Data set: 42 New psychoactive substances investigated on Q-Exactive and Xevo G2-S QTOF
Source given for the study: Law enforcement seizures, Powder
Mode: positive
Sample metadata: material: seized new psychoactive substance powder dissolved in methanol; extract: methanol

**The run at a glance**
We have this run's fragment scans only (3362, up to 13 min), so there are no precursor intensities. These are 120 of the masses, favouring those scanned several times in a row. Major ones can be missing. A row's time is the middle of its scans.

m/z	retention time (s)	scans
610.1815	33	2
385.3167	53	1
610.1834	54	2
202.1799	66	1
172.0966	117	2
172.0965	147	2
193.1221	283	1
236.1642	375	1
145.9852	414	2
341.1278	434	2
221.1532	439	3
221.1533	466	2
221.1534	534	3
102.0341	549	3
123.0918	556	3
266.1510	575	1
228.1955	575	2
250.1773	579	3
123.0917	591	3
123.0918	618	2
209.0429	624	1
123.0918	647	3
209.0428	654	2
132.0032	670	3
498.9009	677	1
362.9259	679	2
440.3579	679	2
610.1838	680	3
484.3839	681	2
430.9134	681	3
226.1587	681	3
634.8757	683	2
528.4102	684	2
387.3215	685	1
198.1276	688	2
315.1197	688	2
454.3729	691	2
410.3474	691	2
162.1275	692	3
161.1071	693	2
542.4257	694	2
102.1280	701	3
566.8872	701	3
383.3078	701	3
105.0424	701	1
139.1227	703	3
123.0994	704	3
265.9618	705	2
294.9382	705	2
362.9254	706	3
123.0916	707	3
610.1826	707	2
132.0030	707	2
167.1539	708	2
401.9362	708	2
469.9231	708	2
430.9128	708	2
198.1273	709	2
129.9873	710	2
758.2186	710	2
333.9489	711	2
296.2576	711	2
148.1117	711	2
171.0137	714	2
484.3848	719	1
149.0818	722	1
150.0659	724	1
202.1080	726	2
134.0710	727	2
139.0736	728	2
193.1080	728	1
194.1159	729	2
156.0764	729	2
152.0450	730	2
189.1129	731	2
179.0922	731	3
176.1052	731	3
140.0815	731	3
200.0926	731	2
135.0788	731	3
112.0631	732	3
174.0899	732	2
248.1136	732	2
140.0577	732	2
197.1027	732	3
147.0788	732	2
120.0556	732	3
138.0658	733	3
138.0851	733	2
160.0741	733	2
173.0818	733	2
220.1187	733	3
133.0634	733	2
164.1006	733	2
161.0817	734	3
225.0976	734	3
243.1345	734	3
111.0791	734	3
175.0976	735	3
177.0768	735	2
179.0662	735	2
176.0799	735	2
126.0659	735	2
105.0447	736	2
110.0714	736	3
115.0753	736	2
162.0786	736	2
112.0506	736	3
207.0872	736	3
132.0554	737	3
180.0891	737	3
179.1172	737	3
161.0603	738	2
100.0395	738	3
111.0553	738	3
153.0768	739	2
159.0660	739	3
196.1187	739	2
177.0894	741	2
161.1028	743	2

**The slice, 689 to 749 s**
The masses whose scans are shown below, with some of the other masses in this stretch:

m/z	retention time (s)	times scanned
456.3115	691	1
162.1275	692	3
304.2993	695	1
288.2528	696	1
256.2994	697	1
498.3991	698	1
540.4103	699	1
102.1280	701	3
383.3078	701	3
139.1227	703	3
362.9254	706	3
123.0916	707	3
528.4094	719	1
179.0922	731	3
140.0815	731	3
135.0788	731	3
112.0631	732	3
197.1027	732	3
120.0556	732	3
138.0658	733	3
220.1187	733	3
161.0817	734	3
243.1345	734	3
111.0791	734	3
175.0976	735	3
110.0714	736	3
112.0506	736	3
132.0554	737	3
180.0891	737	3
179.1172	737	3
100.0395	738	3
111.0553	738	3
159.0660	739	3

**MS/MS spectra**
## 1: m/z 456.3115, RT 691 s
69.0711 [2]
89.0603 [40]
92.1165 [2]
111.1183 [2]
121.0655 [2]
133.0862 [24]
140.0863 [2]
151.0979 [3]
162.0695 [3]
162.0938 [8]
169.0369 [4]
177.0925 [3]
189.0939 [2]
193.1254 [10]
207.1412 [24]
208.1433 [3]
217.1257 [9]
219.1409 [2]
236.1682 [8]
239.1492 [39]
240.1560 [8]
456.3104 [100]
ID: Fragments with one fitting formula: 111.1183 C8H15+, 89.0603 C4H9O2+, 69.0711 C5H9+. Often a marker: 89.0603 (polyethylene glycol unit); isomers are possible.

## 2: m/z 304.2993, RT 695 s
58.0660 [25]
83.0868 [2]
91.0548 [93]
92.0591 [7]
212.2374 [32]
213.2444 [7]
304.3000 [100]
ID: Benzododecinium, CCCCCCCCCCCC[N+](C)(C)Cc1ccccc1 or a close isomer (C21H38N, [M]+). Class: Benzene and substituted derivatives.
Peak formulas, by exact mass:
m/z 304.3000 C21H38N+ (precursor)
m/z 212.2374 C14H30N+ (C7H8 lost)
m/z 91.0548 C7H7+
m/z 58.0660 C3H8N+

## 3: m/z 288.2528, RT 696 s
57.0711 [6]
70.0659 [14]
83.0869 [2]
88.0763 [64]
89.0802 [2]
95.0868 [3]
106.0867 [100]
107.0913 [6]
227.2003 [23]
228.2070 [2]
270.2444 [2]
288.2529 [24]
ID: [M+H]+ of Lauryl diethanolamide (C16H33NO3); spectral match. CCCCCCCCCCCC(=O)N(CCO)CCO The spectrum does not place double bonds or branches. Class: Fatty Acyls.
Peak formulas, by exact mass:
m/z 288.2529 C16H34NO3+ (precursor)
m/z 270.2444 C16H32NO2+ (H2O lost)
m/z 227.2003 C14H27O2+ (C2H7NO lost)
m/z 106.0867 C4H12NO2+
m/z 95.0868 C7H11+
m/z 88.0763 C4H10NO+
m/z 83.0869 C6H11+
m/z 70.0659 C4H8N+
m/z 57.0711 C4H9+

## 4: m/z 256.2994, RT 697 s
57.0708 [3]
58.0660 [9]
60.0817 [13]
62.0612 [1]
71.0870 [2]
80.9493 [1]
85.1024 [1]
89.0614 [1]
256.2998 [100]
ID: Trimethyltetradecylammonium, CCCCCCCCCCCCCC[N+](C)(C)C or a close isomer (C17H38N, [M]+). Class: Organonitrogen compounds.
Peak formulas, by exact mass:
m/z 256.2998 C17H38N+ (precursor)
m/z 85.1024 C6H13+
m/z 71.0870 C5H11+
m/z 60.0817 C3H10N+
m/z 58.0660 C3H8N+
m/z 57.0708 C4H9+

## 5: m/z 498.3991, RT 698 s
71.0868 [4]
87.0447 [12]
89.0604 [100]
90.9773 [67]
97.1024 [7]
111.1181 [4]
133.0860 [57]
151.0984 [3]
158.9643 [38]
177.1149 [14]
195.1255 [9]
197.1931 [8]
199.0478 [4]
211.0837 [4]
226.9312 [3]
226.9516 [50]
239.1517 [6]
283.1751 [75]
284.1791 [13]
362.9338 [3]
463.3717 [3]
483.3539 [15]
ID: Best ion formula, uncertain: C25H56NO8+.
Peak formulas, by exact mass:
m/z 283.1751 C12H27O7+
m/z 239.1517 C10H23O6+
m/z 133.0860 C6H13O3+
m/z 97.1024 C7H13+
m/z 89.0604 C4H9O2+
m/z 87.0447 C4H7O2+
Structure candidates for C25H52O8 [M+NH4]+, most likely first:
9% OCCCCCCCCCCCCCOCCOCCOCCOCCOCCOCCO (in silico)
3% CCCCCCCCCCCC(O)COCCOCCOCCOCCOCCOCCO (in silico)
88% none of these

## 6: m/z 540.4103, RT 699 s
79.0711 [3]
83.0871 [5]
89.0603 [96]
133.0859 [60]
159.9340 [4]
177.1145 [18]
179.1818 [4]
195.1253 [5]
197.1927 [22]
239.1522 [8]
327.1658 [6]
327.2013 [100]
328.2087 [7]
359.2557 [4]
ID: Likely formula C27H54O9 ([M+NH4]+, ion C27H58NO9+). Class: Carboxylic acids and derivatives. This scan alone may not settle the call.
Peak formulas, by exact mass:
m/z 327.2013 C14H31O8+
m/z 327.1658 C13H27O9+
m/z 195.1253 C8H19O5+
m/z 177.1145 C8H17O4+
m/z 133.0859 C6H13O3+
m/z 89.0603 C4H9O2+
m/z 83.0871 C6H11+
Structure candidates for C27H54O9 [M+NH4]+, most likely first:
25% CCCCCCCCCCCCCOCCOCCOCCOCCOCCOCCOCC(=O)O
3% CCCCCCCCCCCCCOC(=O)COCCOCCOCCOCCOCCOCCO (in silico)
72% none of these

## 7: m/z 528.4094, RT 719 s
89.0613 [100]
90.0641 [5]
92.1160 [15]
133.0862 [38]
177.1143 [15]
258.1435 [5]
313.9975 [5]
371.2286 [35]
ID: Likely formula C26H54O9 ([M+NH4]+, ion C26H58NO9+). Class: Organooxygen compounds.
Peak formulas, by exact mass:
m/z 371.2286 C16H35O9+
m/z 177.1143 C8H17O4+
m/z 133.0862 C6H13O3+
m/z 89.0613 C4H9O2+
Structure candidates for C26H54O9 [M+NH4]+, most likely first:
12% CCCCCCCCCCOCCOCCOCCOCCOCCOCCOCCOCCO
7% CCCCCCC(CCC)OCCOCCOCCOCCOCCOCCOCCOCCO
4% CCCCCCCCC(C)OCCOCCOCCOCCOCCOCCOCCOCCO (in silico)
77% none of these

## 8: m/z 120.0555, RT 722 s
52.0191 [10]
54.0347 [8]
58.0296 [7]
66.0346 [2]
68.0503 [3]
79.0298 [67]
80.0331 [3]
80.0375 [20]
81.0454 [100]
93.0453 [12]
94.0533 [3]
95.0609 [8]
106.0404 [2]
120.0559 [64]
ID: Ion formula C6H6N3+; adduct and structure open.
Peak formulas, by exact mass:
m/z 120.0559 C6H6N3+ (precursor)
m/z 93.0453 C5H5N2+ (HCN lost)
m/z 81.0454 C4H5N2+ (C2HN lost)
m/z 79.0298 C4H3N2+ (C2H3N lost)
m/z 54.0347 C3H4N+ (C3H2N2 lost)
m/z 52.0191 C3H2N+ (C3H4N2 lost)

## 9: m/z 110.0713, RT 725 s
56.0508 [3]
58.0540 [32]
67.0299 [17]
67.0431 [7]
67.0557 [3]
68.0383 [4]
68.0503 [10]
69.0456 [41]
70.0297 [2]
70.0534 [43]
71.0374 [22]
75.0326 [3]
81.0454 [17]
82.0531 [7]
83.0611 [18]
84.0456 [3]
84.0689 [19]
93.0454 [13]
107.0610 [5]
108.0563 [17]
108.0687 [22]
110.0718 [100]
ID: Ion formula C5H8N3+; adduct and structure open.
Peak formulas, by exact mass:
m/z 110.0718 C5H8N3+ (precursor)
m/z 93.0454 C5H5N2+ (NH3 lost)
m/z 83.0611 C4H7N2+ (HCN lost)
m/z 81.0454 C4H5N2+ (CH3N lost)
m/z 69.0456 C3H5N2+ (C2H3N lost)
m/z 68.0503 C4H6N+ (CH2N2 lost)
m/z 67.0299 C3H3N2+ (C2H5N lost)
m/z 56.0508 C3H6N+ (C2H2N2 lost)

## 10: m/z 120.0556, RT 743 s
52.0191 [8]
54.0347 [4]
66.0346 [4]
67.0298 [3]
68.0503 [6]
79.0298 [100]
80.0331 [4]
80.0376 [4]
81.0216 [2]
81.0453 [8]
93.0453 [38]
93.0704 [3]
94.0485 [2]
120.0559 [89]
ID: Ion formula C6H6N3+; adduct and structure open.
Peak formulas, by exact mass:
m/z 120.0559 C6H6N3+ (precursor)
m/z 93.0453 C5H5N2+ (HCN lost)
m/z 81.0453 C4H5N2+ (C2HN lost)
m/z 79.0298 C4H3N2+ (C2H3N lost)
m/z 52.0191 C3H2N+ (C3H4N2 lost)

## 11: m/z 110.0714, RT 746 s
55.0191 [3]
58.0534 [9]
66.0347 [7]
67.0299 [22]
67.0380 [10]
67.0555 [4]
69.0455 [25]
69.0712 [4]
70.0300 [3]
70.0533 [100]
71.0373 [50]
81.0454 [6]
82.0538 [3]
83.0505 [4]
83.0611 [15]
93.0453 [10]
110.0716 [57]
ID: Likely formula C5H7N3 ([M+H]+, ion C5H8N3+).
Peak formulas, by exact mass:
m/z 110.0716 C5H8N3+ (precursor)
m/z 93.0453 C5H5N2+ (NH3 lost)
m/z 83.0611 C4H7N2+ (HCN lost)
m/z 81.0454 C4H5N2+ (CH3N lost)
m/z 69.0455 C3H5N2+ (C2H3N lost)
m/z 67.0299 C3H3N2+ (C2H5N lost)
m/z 66.0347 C4H4N+ (CH4N2 lost)

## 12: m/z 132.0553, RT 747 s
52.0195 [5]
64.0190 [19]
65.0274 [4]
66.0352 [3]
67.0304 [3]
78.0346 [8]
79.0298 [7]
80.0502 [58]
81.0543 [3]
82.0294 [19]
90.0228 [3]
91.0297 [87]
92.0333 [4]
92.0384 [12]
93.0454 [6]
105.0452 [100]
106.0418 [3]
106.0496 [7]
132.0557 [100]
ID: Ion formula C7H6N3+; adduct and structure open.
Peak formulas, by exact mass:
m/z 132.0557 C7H6N3+ (precursor)
m/z 105.0452 C6H5N2+ (HCN lost)
m/z 93.0454 C5H5N2+ (C2HN lost)
m/z 91.0297 C5H3N2+ (C2H3N lost)
m/z 79.0298 C4H3N2+ (C3H3N lost)
m/z 78.0346 C5H4N+ (C2H2N2 lost)
m/z 64.0190 C4H2N+ (C3H4N2 lost)
m/z 52.0195 C3H2N+ (C4H4N2 lost)

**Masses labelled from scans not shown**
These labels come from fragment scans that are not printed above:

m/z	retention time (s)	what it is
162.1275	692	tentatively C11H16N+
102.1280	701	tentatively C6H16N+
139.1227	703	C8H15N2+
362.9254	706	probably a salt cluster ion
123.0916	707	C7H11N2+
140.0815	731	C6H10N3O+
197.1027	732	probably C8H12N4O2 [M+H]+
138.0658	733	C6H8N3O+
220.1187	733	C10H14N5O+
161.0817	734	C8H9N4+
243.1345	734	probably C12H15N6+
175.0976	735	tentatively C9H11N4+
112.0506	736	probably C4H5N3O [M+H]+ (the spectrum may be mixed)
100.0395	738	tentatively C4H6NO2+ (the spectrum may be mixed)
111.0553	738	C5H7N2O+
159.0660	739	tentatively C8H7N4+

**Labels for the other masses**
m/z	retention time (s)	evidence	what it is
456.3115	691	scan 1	unlabelled
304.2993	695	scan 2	Benzododecinium or an isomer, C21H38N [M]+, usually a lab contaminant
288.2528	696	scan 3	putatively Lauryl diethanolamide or an isomer, C16H33NO3 [M+H]+, usually a lab contaminant
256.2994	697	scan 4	Trimethyltetradecylammonium or an isomer, C17H38N [M]+, usually a lab contaminant
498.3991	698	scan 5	tentatively C25H56NO8+, in a PEG-type series, so probably a contaminant
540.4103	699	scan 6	probably C27H54O9 [M+NH4]+, in a PEG-type series, so probably a contaminant
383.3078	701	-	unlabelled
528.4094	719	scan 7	probably C26H54O9 [M+NH4]+
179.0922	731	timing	probably [M+H-H2O]+ of the molecule that gives 197.1027 (C8H12N4O2)
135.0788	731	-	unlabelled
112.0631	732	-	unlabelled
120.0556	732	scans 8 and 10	C6H6N3+
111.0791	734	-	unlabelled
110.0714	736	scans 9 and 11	probably C5H7N3 [M+H]+
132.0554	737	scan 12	C7H6N3+
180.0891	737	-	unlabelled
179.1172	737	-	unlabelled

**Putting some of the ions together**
- At 732 s, 2 masses probably come from one molecule, C8H12N4O2: 197.1027 [M+H]+ and 179.0922 [M+H-H2O]+.